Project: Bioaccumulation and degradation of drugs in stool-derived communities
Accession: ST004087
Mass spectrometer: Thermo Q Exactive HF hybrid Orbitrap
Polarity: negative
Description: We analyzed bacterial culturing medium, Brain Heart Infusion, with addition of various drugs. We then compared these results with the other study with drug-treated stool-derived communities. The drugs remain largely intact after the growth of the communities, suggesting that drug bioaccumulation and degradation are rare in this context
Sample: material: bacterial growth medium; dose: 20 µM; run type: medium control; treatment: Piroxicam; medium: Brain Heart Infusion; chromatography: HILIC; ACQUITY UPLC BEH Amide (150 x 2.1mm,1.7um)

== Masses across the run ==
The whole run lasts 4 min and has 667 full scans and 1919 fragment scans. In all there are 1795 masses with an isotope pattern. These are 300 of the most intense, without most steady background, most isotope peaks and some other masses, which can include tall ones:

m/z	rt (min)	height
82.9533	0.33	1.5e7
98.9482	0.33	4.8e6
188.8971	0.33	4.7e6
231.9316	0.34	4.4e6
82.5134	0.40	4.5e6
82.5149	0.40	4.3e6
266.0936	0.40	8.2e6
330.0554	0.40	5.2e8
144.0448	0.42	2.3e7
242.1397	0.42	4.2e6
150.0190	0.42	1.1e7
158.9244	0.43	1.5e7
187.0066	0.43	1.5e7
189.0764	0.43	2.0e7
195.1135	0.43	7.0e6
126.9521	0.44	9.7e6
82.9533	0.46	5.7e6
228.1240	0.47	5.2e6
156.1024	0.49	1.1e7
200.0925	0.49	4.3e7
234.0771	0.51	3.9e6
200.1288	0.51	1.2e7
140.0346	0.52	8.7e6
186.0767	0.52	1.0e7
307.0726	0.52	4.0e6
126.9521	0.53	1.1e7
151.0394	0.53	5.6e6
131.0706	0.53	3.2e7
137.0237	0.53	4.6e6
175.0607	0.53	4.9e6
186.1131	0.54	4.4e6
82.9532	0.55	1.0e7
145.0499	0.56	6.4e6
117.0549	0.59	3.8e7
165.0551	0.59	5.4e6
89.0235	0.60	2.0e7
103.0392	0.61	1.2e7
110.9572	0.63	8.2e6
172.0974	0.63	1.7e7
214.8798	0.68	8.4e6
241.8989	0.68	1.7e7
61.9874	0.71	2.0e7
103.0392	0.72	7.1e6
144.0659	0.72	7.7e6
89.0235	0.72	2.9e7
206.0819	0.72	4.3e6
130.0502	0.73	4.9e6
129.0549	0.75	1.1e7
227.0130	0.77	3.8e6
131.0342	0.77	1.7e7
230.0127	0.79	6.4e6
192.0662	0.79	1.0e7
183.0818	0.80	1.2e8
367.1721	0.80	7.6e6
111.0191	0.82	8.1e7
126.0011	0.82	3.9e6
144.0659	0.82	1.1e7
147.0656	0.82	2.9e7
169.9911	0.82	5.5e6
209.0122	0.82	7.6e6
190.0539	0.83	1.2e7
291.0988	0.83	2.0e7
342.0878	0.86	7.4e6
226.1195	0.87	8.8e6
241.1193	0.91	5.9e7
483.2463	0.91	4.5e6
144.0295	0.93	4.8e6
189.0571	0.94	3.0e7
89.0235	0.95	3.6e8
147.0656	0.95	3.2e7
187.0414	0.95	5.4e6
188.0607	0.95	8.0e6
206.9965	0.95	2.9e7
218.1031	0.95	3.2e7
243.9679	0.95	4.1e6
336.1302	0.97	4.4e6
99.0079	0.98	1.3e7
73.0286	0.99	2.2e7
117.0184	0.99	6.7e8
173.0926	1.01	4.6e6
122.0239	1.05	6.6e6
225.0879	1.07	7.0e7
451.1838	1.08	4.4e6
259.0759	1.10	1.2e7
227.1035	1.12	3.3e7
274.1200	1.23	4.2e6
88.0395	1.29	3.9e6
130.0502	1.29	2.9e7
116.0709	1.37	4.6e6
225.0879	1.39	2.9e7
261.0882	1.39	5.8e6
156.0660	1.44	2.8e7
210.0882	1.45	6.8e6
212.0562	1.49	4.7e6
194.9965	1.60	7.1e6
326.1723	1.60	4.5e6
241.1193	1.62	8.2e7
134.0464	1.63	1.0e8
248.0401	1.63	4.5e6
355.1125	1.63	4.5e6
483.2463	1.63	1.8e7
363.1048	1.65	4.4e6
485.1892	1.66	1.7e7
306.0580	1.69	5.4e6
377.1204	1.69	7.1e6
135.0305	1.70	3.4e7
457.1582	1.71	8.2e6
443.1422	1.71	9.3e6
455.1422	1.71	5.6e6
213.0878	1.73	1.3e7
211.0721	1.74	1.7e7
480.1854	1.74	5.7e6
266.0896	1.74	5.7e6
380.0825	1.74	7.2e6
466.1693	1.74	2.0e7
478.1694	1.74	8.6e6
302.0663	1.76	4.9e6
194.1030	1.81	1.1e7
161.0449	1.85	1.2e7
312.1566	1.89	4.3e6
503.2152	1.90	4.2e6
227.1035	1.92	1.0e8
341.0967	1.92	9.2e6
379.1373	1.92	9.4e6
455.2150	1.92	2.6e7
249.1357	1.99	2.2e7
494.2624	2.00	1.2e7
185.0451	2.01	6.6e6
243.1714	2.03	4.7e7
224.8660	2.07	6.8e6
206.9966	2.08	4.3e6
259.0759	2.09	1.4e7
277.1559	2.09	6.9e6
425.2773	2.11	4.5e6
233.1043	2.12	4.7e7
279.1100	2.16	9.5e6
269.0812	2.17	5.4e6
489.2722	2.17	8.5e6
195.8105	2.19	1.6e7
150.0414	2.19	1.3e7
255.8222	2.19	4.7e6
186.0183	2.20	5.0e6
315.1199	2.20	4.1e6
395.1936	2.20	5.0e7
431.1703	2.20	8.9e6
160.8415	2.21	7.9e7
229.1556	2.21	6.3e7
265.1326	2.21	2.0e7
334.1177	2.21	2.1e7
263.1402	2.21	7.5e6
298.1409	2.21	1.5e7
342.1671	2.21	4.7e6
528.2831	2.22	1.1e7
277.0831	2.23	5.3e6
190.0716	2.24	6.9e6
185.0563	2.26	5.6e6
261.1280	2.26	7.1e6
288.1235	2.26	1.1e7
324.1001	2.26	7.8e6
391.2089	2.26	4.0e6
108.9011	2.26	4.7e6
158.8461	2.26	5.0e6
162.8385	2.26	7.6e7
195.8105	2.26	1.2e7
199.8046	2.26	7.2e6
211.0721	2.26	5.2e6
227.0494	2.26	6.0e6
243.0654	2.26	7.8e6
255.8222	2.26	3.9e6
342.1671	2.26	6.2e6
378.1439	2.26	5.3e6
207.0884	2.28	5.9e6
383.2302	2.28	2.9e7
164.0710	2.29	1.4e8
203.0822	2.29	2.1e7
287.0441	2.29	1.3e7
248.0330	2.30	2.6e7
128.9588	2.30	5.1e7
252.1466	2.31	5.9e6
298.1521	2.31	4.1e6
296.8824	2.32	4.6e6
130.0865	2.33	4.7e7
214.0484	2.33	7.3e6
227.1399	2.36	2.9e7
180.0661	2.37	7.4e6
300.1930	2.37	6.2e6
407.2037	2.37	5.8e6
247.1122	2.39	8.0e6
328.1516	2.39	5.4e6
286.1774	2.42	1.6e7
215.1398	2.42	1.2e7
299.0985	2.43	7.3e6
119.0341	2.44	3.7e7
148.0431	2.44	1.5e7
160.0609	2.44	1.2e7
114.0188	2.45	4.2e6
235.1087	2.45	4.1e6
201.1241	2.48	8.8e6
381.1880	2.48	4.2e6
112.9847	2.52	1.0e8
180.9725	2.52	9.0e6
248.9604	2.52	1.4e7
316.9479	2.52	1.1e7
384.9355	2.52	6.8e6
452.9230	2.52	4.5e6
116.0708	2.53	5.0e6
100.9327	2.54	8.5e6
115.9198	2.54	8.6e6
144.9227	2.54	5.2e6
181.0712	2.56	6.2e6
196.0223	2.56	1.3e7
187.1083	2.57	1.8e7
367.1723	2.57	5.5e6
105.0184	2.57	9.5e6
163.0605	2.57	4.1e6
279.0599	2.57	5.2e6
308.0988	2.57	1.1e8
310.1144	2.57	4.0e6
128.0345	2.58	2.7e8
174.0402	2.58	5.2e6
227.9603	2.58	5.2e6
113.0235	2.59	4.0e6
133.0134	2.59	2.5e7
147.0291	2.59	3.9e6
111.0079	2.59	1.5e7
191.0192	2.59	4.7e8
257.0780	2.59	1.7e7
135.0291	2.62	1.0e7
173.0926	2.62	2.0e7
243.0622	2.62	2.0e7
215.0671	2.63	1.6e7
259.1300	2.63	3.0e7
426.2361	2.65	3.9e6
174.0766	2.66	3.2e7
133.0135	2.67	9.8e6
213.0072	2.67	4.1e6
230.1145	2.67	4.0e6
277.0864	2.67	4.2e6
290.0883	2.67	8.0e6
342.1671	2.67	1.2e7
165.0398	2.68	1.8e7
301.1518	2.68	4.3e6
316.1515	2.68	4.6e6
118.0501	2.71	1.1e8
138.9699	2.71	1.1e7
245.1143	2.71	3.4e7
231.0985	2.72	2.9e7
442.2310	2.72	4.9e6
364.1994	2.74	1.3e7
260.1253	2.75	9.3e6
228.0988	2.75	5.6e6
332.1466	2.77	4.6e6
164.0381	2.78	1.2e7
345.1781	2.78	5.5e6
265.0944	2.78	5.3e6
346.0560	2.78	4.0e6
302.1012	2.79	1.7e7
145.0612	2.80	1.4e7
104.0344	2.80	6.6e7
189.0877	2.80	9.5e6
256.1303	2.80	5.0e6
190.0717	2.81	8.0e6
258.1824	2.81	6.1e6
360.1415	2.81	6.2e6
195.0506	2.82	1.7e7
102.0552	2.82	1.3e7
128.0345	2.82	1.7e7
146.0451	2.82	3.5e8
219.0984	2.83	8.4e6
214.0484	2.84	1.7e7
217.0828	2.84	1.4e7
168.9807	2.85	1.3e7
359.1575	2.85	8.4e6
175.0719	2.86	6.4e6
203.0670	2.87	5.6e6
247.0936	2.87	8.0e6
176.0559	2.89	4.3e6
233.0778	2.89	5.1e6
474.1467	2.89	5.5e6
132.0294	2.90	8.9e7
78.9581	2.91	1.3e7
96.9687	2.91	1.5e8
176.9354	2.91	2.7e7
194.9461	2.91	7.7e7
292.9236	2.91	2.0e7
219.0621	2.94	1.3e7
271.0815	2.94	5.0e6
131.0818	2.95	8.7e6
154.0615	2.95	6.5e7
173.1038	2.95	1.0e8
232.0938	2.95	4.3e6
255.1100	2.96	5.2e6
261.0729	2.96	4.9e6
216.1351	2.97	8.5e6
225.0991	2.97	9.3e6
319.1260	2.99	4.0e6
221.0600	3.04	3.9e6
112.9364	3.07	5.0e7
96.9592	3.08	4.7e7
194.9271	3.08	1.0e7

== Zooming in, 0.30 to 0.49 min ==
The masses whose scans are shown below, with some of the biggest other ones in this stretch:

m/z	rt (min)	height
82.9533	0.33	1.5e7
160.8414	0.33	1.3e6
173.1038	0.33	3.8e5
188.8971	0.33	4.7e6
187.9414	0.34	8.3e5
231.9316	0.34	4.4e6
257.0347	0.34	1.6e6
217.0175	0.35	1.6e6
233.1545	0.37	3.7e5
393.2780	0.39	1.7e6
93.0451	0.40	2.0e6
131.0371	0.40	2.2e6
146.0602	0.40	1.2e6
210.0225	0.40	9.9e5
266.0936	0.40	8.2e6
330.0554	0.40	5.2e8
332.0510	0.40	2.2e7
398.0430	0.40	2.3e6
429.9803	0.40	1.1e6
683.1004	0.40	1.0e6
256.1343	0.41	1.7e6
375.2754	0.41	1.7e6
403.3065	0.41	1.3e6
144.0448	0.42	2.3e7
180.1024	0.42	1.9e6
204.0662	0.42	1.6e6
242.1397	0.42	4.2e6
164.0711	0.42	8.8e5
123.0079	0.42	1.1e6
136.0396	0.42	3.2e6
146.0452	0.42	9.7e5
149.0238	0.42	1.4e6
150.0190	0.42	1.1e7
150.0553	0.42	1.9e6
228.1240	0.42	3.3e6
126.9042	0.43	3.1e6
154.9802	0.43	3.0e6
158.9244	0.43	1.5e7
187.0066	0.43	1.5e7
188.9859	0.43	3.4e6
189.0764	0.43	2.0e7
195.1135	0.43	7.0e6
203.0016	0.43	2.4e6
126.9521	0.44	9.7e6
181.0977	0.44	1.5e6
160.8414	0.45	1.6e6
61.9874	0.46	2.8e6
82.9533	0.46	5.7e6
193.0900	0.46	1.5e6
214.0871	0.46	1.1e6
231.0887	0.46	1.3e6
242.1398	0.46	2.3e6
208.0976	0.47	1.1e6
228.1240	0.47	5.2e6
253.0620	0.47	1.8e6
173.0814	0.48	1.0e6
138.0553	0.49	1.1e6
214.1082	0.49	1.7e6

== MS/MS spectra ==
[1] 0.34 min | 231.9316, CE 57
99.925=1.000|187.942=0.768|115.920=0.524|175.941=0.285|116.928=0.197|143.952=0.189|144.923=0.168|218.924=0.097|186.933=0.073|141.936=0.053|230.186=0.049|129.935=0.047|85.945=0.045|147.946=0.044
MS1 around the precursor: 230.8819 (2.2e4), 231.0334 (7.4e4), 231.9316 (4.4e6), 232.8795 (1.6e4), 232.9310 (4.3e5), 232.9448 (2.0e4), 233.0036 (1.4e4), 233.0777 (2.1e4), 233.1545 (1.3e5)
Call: Likely inorganic or metal-containing ion. Confidence 0.80.

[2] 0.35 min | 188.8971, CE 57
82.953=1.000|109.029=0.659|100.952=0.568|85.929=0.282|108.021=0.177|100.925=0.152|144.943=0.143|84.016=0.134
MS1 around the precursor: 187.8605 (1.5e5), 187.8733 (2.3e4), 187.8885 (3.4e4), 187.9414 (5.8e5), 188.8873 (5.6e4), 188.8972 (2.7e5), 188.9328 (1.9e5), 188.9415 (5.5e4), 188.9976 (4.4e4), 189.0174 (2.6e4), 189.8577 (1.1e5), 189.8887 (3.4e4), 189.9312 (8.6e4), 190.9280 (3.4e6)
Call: Likely inorganic or metal-containing ion. Confidence 0.80. The spectrum may be mixed.

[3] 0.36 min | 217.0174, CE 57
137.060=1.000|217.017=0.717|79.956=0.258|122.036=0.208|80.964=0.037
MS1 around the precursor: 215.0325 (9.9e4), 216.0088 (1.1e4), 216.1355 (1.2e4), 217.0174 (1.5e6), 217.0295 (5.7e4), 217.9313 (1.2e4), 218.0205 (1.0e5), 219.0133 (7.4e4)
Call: Likely formula C8H10O5S ([M-H]-, ion C8H9O5S-). Confidence 0.87.
Annotated peaks: 137.060 C8H9O2- loss of SO3; 217.017 precursor
Structure candidates for C8H10O5S [M-H]-, most likely first: 2-methoxy-4-methylphenol sulfate, COc1cc(C)ccc1OS(=O)(=O)O (39%); not listed (61%)

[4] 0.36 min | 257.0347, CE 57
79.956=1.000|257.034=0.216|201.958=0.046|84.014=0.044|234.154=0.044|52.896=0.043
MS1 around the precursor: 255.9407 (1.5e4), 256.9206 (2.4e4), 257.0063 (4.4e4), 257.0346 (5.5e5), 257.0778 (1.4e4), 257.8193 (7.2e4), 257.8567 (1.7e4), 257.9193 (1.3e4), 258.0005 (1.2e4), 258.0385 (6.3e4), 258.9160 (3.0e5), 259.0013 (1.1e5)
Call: Likely inorganic or metal-containing ion. Confidence 0.65.

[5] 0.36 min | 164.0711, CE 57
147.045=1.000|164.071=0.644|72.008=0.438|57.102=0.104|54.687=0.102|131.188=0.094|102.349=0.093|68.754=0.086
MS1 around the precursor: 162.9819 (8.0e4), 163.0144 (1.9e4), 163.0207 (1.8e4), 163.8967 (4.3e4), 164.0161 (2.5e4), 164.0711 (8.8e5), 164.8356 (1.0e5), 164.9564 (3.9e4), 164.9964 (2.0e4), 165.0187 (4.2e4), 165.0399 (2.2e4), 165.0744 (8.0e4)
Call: Best structure, with high confidence: Phenylalanine, NC(Cc1ccccc1)C(=O)O (C9H11NO2, [M-H]-). Confidence 0.97.
Annotated peaks: 72.008 C2H2NO2- loss of C7H8; 147.045 C9H7O2- loss of NH3; 164.071 precursor
Structure candidates for C9H11NO2 [M-H]-, most likely first: Phenylalanine, NC(Cc1ccccc1)C(=O)O (97%); not listed (3%)

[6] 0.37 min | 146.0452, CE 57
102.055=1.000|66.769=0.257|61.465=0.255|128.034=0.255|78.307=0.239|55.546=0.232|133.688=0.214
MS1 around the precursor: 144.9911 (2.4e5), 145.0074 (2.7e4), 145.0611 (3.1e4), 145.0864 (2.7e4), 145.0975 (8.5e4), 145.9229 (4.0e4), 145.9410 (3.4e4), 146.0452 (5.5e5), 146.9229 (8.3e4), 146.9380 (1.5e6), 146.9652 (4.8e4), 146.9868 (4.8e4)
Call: Likely glutamic acid, NC(CCC(=O)O)C(=O)O or a close isomer (C5H9NO4, [M-H]-). Confidence 0.85.
Annotated peaks: 102.055 C4H8NO2- loss of CO2; 128.034 C5H6NO3- loss of H2O
Structure candidates for C5H9NO4 [M-H]-, most likely first: glutamic acid, NC(CCC(=O)O)C(=O)O (48%); not listed (52%)

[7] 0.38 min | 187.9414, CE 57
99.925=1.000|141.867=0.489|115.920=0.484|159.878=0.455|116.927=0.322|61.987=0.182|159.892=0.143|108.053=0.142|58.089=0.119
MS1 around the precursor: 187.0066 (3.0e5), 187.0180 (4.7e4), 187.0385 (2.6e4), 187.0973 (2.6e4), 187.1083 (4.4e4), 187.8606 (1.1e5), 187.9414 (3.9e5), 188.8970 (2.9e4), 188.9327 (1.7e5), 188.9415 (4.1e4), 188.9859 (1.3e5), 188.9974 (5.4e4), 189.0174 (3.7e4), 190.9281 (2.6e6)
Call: Likely inorganic or metal-containing ion. Confidence 0.80.

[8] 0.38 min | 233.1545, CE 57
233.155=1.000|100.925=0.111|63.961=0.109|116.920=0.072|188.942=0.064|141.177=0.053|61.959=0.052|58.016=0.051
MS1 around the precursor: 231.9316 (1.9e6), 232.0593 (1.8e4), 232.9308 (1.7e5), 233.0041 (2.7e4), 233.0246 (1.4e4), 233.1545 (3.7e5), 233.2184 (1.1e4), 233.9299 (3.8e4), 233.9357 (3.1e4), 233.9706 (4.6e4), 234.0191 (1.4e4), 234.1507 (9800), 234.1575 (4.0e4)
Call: Likely inorganic or metal-containing ion. Confidence 0.80.

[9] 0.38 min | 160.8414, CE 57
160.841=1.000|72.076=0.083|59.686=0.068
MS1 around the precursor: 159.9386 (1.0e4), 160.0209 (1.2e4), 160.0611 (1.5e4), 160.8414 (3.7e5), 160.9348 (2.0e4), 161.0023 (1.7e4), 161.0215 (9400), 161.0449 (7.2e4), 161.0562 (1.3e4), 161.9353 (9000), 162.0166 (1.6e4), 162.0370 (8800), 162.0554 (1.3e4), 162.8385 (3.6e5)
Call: Likely inorganic or metal-containing ion. A better scan would help confirm this. Confidence 0.78.

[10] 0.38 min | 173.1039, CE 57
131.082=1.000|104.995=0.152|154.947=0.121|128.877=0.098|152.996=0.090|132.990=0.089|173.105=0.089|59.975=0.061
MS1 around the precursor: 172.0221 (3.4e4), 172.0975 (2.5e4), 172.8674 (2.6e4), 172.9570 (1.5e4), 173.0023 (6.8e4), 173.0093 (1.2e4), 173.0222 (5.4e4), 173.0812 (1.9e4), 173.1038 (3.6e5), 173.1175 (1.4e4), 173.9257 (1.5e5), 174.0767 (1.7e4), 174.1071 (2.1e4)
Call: [M-H]- of C6H14N4O2; best candidate, uncertain: Arginine, NC(N)=NCCCC(N)C(=O)O. Confidence 0.65.
Annotated peaks: 131.082 C5H11N2O2- loss of CH2N2; 173.105 precursor
Structure candidates for C6H14N4O2 [M-H]-, most likely first: Arginine, NC(N)=NCCCC(N)C(=O)O (65%); not listed (35%)

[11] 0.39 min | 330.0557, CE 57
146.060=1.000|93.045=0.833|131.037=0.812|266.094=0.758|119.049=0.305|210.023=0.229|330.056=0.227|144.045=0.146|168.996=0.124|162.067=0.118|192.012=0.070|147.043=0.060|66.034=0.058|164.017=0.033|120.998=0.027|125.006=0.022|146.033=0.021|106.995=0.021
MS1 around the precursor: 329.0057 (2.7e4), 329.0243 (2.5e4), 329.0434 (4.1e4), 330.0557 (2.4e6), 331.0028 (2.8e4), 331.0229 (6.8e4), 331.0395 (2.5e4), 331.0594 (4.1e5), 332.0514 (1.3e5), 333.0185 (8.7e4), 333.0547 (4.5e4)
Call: [M-H]- of Piroxicam (C15H13N3O4S); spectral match. CN1C(C(=O)Nc2ccccn2)=C(O)c2ccccc2S1(=O)=O Alternative with the same formula: CN1C(C(=O)Nc2ccccn2)C(=O)c2ccccc2S1(=O)=O.
Annotated peaks: 66.034 C4H4N-; 93.045 C5H5N2-; 119.049 C8H7O-; 125.006 C6H5OS-; 144.045 C9H6NO-; 146.060 C9H8NO-; 147.043 C9H7O2-; 162.067 C8H8N3O-; 164.017 C8H6NOS-; 168.996 C7H5O3S-; 192.012 C9H6NO2S-; 210.023 C9H8NO3S-; 266.094 C15H12N3O2- loss of O2S; 330.056 precursor

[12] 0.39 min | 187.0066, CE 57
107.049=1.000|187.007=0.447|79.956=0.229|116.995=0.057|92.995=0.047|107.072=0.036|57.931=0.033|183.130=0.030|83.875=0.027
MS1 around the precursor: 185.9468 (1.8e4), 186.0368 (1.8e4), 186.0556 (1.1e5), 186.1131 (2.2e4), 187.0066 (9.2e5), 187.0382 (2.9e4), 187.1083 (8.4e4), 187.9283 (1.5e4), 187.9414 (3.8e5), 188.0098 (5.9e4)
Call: Likely formula C7H8O4S ([M-H]-, ion C7H7O4S-). Confidence 0.99. Class: Organic sulfuric acids and derivatives.
Annotated peaks: 107.049 C7H7O- loss of SO3; 187.007 precursor
Structure candidates for C7H8O4S [M-H]-, most likely first: p-Cresol sulfate, Cc1ccc(OS(=O)(=O)O)cc1 (31%); (3-methylphenyl) hydrogen sulfate, Cc1cccc(OS(=O)(=O)O)c1 (10%); o-cresol sulfate, Cc1ccccc1OS(=O)(=O)O (8%); not listed (51%)

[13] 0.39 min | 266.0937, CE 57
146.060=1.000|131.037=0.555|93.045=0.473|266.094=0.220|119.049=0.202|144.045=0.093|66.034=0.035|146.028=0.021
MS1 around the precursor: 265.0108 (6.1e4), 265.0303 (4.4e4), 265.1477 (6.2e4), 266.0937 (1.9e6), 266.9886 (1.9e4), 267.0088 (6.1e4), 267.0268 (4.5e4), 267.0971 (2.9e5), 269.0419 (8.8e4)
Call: Appears at about the same time as scan 11, which has this ion among its fragments, so it may be a piece broken off in the ion source. Without that clue: Best ion formula, uncertain: C15H12N3O2-. Confidence 0.74.
Annotated peaks: 93.045 C5H5N2-; 119.049 C8H7O-; 144.045 C9H6NO-; 146.060 C9H8NO-; 266.094 precursor

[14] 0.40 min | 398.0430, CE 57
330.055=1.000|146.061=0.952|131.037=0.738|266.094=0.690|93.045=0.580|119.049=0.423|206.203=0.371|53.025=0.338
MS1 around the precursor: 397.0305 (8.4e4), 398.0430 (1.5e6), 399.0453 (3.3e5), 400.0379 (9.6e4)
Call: Elutes with scan 11, and together they fit one molecule, C15H13N3O4S, as [M-H]- there and [M-H+HCOONa]- here. Best structure, with high confidence: Piroxicam, CN1C(C(=O)Nc2ccccn2)=C(O)c2ccccc2S1(=O)=O (C15H13N3O4S, [M-H+HCOONa]-). Another ion of the same compound would help confirm this. Confidence 0.93.
Annotated peaks: 93.045 C5H5N2- (*Nc1ccccn1); 119.049 C8H7O-; 146.061 C9H8NO-; 266.094 C15H12N3O2-; 330.055 C15H12N3O4S- loss of CHNaO2

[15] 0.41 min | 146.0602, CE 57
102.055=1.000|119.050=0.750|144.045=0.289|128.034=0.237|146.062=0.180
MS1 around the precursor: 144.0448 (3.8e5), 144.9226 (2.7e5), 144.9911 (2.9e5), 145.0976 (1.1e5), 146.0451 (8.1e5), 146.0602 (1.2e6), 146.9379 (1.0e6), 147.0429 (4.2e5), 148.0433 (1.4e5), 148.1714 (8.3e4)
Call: Elutes with scan 11, whose fragments include this mass, so it may be a piece broken off in the ion source. Going by this scan only: Best ion formula, uncertain: C9H8NO-. Another ion of the same compound would help confirm this.

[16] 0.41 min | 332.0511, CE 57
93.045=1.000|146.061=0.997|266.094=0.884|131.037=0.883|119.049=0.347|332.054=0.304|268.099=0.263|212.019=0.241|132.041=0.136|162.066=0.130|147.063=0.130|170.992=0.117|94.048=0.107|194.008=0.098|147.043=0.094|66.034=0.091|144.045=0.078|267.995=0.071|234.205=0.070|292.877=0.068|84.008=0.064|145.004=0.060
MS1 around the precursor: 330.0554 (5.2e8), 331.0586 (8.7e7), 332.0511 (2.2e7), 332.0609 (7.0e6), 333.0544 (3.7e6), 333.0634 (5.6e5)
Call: Likely Piroxicam, CN1C(C(=O)Nc2ccccn2)=C(O)c2ccccc2S1(=O)=O (C15H13N3O4S, [M-H]-). What was isolated is the M+2 isotope of that ion. Confidence 0.77.

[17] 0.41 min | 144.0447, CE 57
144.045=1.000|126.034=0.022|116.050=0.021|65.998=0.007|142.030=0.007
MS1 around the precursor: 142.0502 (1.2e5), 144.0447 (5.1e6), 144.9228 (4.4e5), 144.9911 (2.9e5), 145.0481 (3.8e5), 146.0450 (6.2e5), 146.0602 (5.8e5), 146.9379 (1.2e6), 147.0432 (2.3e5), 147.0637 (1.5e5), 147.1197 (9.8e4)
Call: Comes out with scan 11, which has this ion among its fragments, so it may be a piece formed before the scan. Without that clue: Likely formula C9H7NO ([M-H]-, ion C9H6NO-). Confidence 1.00.
Annotated peaks: 65.998 C3NO- loss of C6H6; 116.050 C8H6N- loss of CO; 144.045 precursor

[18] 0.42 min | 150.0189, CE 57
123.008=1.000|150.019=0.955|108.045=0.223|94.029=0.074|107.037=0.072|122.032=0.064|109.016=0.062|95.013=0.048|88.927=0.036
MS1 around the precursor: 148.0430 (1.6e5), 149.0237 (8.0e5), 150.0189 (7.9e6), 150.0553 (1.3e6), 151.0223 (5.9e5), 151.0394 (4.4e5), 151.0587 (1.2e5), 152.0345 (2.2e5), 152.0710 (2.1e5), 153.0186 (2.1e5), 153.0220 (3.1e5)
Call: Best ion formula, uncertain: C7H4NO3-. Confidence 0.52.
Annotated peaks: 94.029 C5H4NO- loss of C2O2; 95.013 C5H3O2- loss of C2HNO; 150.019 precursor
Structure candidates for C7H5NO3 [M-H]-, most likely first: N-(3,6-dioxocyclohexa-1,4-dien-1-yl)formamide, O=CNC1=CC(=O)C=CC1=O (7%); 1,3-benzoxazole-4,7-diol, Oc1ccc(O)c2ocnc12 (6%); O=CNC1=CC(=O)C(=O)C=C1 (in silico) (5%); 1,3-benzoxazole-6,7-diol, Oc1ccc2ncoc2c1O (3%); not listed (79%)

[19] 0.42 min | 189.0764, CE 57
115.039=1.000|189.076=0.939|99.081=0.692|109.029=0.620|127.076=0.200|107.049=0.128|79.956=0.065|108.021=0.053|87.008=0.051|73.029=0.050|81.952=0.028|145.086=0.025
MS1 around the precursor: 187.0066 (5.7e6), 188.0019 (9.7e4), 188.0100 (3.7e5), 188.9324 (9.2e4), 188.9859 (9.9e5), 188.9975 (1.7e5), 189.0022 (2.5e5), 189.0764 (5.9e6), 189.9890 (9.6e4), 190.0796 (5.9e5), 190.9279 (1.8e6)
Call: Ion formula C8H13O5-; adduct and structure open. Confidence 1.00.
Annotated peaks: 73.029 C3H5O2-; 87.008 C3H3O3-; 99.081 C6H11O- loss of C2H2O4; 107.049 C7H7O-; 109.029 C6H5O2-; 115.039 C5H7O3- loss of C3H6O2; 127.076 C7H11O2- loss of CH2O3; 189.076 precursor

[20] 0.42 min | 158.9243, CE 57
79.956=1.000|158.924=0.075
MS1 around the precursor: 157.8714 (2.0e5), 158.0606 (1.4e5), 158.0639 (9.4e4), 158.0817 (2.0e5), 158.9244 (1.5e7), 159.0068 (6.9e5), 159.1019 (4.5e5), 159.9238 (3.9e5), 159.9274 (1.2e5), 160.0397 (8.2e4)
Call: [M-H]- of CH4O3S3; best candidate, uncertain: (sulfodisulfanyl)methane, CSSS(=O)(=O)O. A better scan would help confirm this. Confidence 0.69.
Structure candidates for CH4O3S3 [M-H]-, most likely first: (sulfodisulfanyl)methane, CSSS(=O)(=O)O (69%); not listed (31%)

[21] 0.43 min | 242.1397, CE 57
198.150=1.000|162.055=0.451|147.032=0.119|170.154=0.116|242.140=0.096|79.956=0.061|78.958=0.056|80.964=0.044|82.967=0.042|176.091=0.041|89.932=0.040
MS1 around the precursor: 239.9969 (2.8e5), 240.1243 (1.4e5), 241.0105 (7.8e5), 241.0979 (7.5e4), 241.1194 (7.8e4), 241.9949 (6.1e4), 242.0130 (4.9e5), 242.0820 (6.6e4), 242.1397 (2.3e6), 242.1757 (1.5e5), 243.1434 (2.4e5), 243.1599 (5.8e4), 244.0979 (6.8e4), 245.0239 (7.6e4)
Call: Best ion formula, uncertain: C12H20NO4-. Confidence 0.56.
Annotated peaks: 162.055 C9H8NO2-; 170.154 C10H20NO- loss of C2O3; 176.091 C7H14NO4- loss of C5H6; 198.150 C11H20NO2- loss of CO2; 242.140 precursor

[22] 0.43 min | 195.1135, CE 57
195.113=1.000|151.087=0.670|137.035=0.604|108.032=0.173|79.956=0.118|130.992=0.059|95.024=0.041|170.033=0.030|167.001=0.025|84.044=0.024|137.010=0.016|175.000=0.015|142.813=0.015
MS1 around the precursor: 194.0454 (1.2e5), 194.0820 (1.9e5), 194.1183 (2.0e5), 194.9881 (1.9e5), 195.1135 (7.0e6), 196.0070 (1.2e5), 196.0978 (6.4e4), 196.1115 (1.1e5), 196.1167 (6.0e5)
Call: Likely formula C10H16N2O2 ([M-H]-, ion C10H15N2O2-). Confidence 0.98.
Annotated peaks: 95.024 C4H3N2O-; 137.035 C6H5N2O2- loss of C4H10; 151.087 C8H11N2O- loss of C2H4O; 195.113 precursor
Structure candidates for C10H16N2O2 [M-H]-, most likely first: CC(C)Cc1ncc(C(C)O)[nH]c1=O (in silico) (13%); CCC(C)c1ncc(C(C)O)[nH]c1=O (in silico) (5%); CC(C)Cc1cnc(C(C)O)c(=O)[nH]1 (in silico) (4%); not listed (78%)

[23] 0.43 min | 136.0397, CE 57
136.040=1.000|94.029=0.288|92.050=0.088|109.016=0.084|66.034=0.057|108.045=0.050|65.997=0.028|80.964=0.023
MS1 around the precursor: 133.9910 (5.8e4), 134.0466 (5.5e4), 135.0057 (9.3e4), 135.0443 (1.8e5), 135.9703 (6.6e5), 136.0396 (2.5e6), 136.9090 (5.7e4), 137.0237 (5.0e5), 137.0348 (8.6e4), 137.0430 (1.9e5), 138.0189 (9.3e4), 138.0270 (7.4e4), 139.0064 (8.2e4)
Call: Likely formula C7H7NO2 ([M-H]-, ion C7H6NO2-). Confidence 0.82.
Annotated peaks: 65.997 C3NO- loss of C4H6O; 66.034 C4H4N- loss of C3H2O2; 92.050 C6H6N- loss of CO2; 94.029 C5H4NO- loss of C2H2O; 108.045 C6H6NO- loss of CO; 136.040 precursor

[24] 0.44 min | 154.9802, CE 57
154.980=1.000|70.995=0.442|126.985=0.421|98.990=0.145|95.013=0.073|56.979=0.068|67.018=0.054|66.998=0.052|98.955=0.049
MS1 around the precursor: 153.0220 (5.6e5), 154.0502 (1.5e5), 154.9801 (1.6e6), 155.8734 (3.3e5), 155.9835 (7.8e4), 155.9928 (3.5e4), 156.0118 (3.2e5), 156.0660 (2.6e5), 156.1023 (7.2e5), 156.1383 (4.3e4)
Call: Likely formula C6H4O3S ([M-H]-, ion C6H3O3S-). Confidence 0.76.
Annotated peaks: 56.979 C2HS- loss of C4H2O3; 67.018 C4H3O- loss of C2O2S; 70.995 C3H3S- loss of C3O3; 95.013 C5H3O2- loss of COS; 98.990 C4H3OS- loss of C2O2; 126.985 C5H3O2S- loss of CO; 154.980 precursor
Structure candidates for C6H4O3S [M-H]-, most likely first: 2-hydroxy-6-sulfanylcyclohexa-2,5-diene-1,4-dione, O=C1C=C(O)C(=O)C(S)=C1 (19%); 2-hydroxy-3-sulfanylcyclohexa-2,5-diene-1,4-dione, O=C1C=CC(=O)C(S)=C1O (19%); thieno[3,2-b]furan-2,5-diol, Oc1cc2sc(O)cc2o1 (4%); not listed (58%)

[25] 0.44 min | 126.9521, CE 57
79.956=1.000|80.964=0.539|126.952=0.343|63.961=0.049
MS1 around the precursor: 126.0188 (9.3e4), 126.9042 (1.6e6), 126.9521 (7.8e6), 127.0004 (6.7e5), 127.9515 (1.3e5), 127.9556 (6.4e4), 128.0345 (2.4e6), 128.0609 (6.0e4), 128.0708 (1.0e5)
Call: Likely formula CH4O3S2 ([M-H]-, ion CH3O3S2-). Confidence 0.99.
Annotated peaks: 80.964 HO3S- loss of CH2S; 126.952 precursor
Structure candidates for CH4O3S2 [M-H]-, most likely first: sulfanylmethanesulfonic acid, O=S(=O)(O)CS (38%); sulfosulfanylmethane, CSS(=O)(=O)O (37%); not listed (25%)

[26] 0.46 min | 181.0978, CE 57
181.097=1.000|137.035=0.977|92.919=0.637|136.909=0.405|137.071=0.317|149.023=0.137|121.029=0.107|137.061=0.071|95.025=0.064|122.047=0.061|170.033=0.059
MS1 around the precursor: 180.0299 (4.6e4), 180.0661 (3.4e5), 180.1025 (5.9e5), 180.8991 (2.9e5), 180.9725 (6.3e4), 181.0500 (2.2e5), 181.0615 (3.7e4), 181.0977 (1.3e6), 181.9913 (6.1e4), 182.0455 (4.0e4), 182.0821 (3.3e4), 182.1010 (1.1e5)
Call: Likely formula C9H14N2O2 ([M-H]-, ion C9H13N2O2-). Confidence 0.75.
Annotated peaks: 95.025 C4H3N2O- loss of C5H10O; 121.029 C7H5O2- loss of C2H8N2; 137.035 C6H5N2O2- loss of C3H8; 137.061 C8H9O2- loss of CH4N2; 137.071 C7H9N2O- loss of C2H4O; 181.097 precursor
Structure candidates for C9H14N2O2 [M-H]-, most likely first: 5-pentan-2-yl-1H-pyrimidine-2,4-dione, CCCC(C)c1c[nH]c(=O)[nH]c1=O (26%); CCC1(CC)C(=O)NC(=O)N=C1C (in silico) (7%); 6-methyl-5-(2-methylpropyl)-1H-pyrimidine-2,4-dione, Cc1[nH]c(=O)[nH]c(=O)c1CC(C)C (5%); 5,5-diethyl-2-methyl-1H-pyrimidine-4,6-dione, CCC1(CC)C(=O)N=C(C)NC1=O (3%); not listed (59%)

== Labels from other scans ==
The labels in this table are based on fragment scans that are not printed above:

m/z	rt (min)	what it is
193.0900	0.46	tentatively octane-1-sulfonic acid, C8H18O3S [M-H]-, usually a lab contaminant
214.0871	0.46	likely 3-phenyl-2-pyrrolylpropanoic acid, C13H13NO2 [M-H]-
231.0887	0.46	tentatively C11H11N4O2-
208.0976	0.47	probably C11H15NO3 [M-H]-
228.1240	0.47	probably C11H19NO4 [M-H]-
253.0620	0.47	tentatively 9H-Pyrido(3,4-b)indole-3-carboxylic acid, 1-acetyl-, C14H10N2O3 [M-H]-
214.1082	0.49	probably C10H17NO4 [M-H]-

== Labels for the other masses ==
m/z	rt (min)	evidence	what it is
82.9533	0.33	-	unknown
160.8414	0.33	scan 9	probably an inorganic or metal-containing ion
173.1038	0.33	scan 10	tentatively Arginine, C6H14N4O2 [M-H]-
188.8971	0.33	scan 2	probably an inorganic or metal-containing ion
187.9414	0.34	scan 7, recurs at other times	probably an inorganic or metal-containing ion (perhaps background, or a peak's tail)
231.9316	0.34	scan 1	probably an inorganic or metal-containing ion
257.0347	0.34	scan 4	probably an inorganic or metal-containing ion
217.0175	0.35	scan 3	probably C8H10O5S [M-H]-
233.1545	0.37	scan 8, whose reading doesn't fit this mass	unknown
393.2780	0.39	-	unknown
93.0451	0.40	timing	probably an in-source fragment of the molecule that gives 330.0554 (putatively Piroxicam or an isomer)
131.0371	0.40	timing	probably an in-source fragment of the molecule that gives 330.0554 (putatively Piroxicam or an isomer)
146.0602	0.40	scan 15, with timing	C9H8NO-, probably an in-source fragment of the molecule that gives 330.0554 (putatively Piroxicam or an isomer)
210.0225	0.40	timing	probably an in-source fragment of the molecule that gives 330.0554 (putatively Piroxicam or an isomer)
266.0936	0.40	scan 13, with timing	C15H12N3O2-, probably an in-source fragment of the molecule that gives 330.0554 (putatively Piroxicam or an isomer)
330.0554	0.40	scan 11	putatively Piroxicam or an isomer, C15H13N3O4S [M-H]-
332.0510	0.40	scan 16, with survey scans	probably an isotope peak of 330.0554
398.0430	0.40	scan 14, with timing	probably [M-H+HCOONa]- of the molecule that gives 330.0554 (putatively Piroxicam or an isomer)
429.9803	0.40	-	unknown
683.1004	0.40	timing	probably [2M+Na-2H]- of the molecule that gives 330.0554 (putatively Piroxicam or an isomer)
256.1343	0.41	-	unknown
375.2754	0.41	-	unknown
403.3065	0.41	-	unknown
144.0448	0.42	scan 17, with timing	C9H6NO-, probably an in-source fragment of the molecule that gives 330.0554 (putatively Piroxicam or an isomer)
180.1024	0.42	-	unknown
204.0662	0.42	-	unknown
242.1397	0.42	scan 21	tentatively C12H20NO4-
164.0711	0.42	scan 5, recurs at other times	Phenylalanine, C9H11NO2 [M-H]- (perhaps background, or a peak's tail)
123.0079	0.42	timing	probably an in-source fragment of the molecule that gives 150.0190 (tentatively C7H4NO3-)
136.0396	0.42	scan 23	probably C7H7NO2 [M-H]-
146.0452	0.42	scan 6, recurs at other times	likely glutamic acid or an isomer, C5H9NO4 [M-H]- (perhaps background, or a peak's tail)
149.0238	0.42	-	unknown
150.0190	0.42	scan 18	tentatively C7H4NO3-
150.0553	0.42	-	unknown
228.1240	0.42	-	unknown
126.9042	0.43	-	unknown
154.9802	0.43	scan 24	probably C6H4O3S [M-H]-
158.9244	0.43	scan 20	tentatively (sulfodisulfanyl)methane, CH4O3S3 [M-H]-
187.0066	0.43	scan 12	probably C7H8O4S [M-H]-
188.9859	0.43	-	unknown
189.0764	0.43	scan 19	C8H13O5-
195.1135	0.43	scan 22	probably C10H16N2O2 [M-H]-
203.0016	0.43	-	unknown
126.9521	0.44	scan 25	probably CH4O3S2 [M-H]-
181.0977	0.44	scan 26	probably C9H14N2O2 [M-H]-
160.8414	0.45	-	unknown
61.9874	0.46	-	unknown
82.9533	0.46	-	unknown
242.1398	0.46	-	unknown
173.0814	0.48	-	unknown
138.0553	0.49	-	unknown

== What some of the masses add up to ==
- At 0.40 min, 9 masses probably come from one molecule, putatively Piroxicam or an isomer (C15H13N3O4S): 330.0554 [M-H]-, 398.0430 [M-H+HCOONa]-, 683.1004 [2M+Na-2H]-, 93.0451 fragment, 131.0371 fragment, 144.0448 fragment, 146.0602 fragment, 210.0225 fragment and 266.0936 fragment.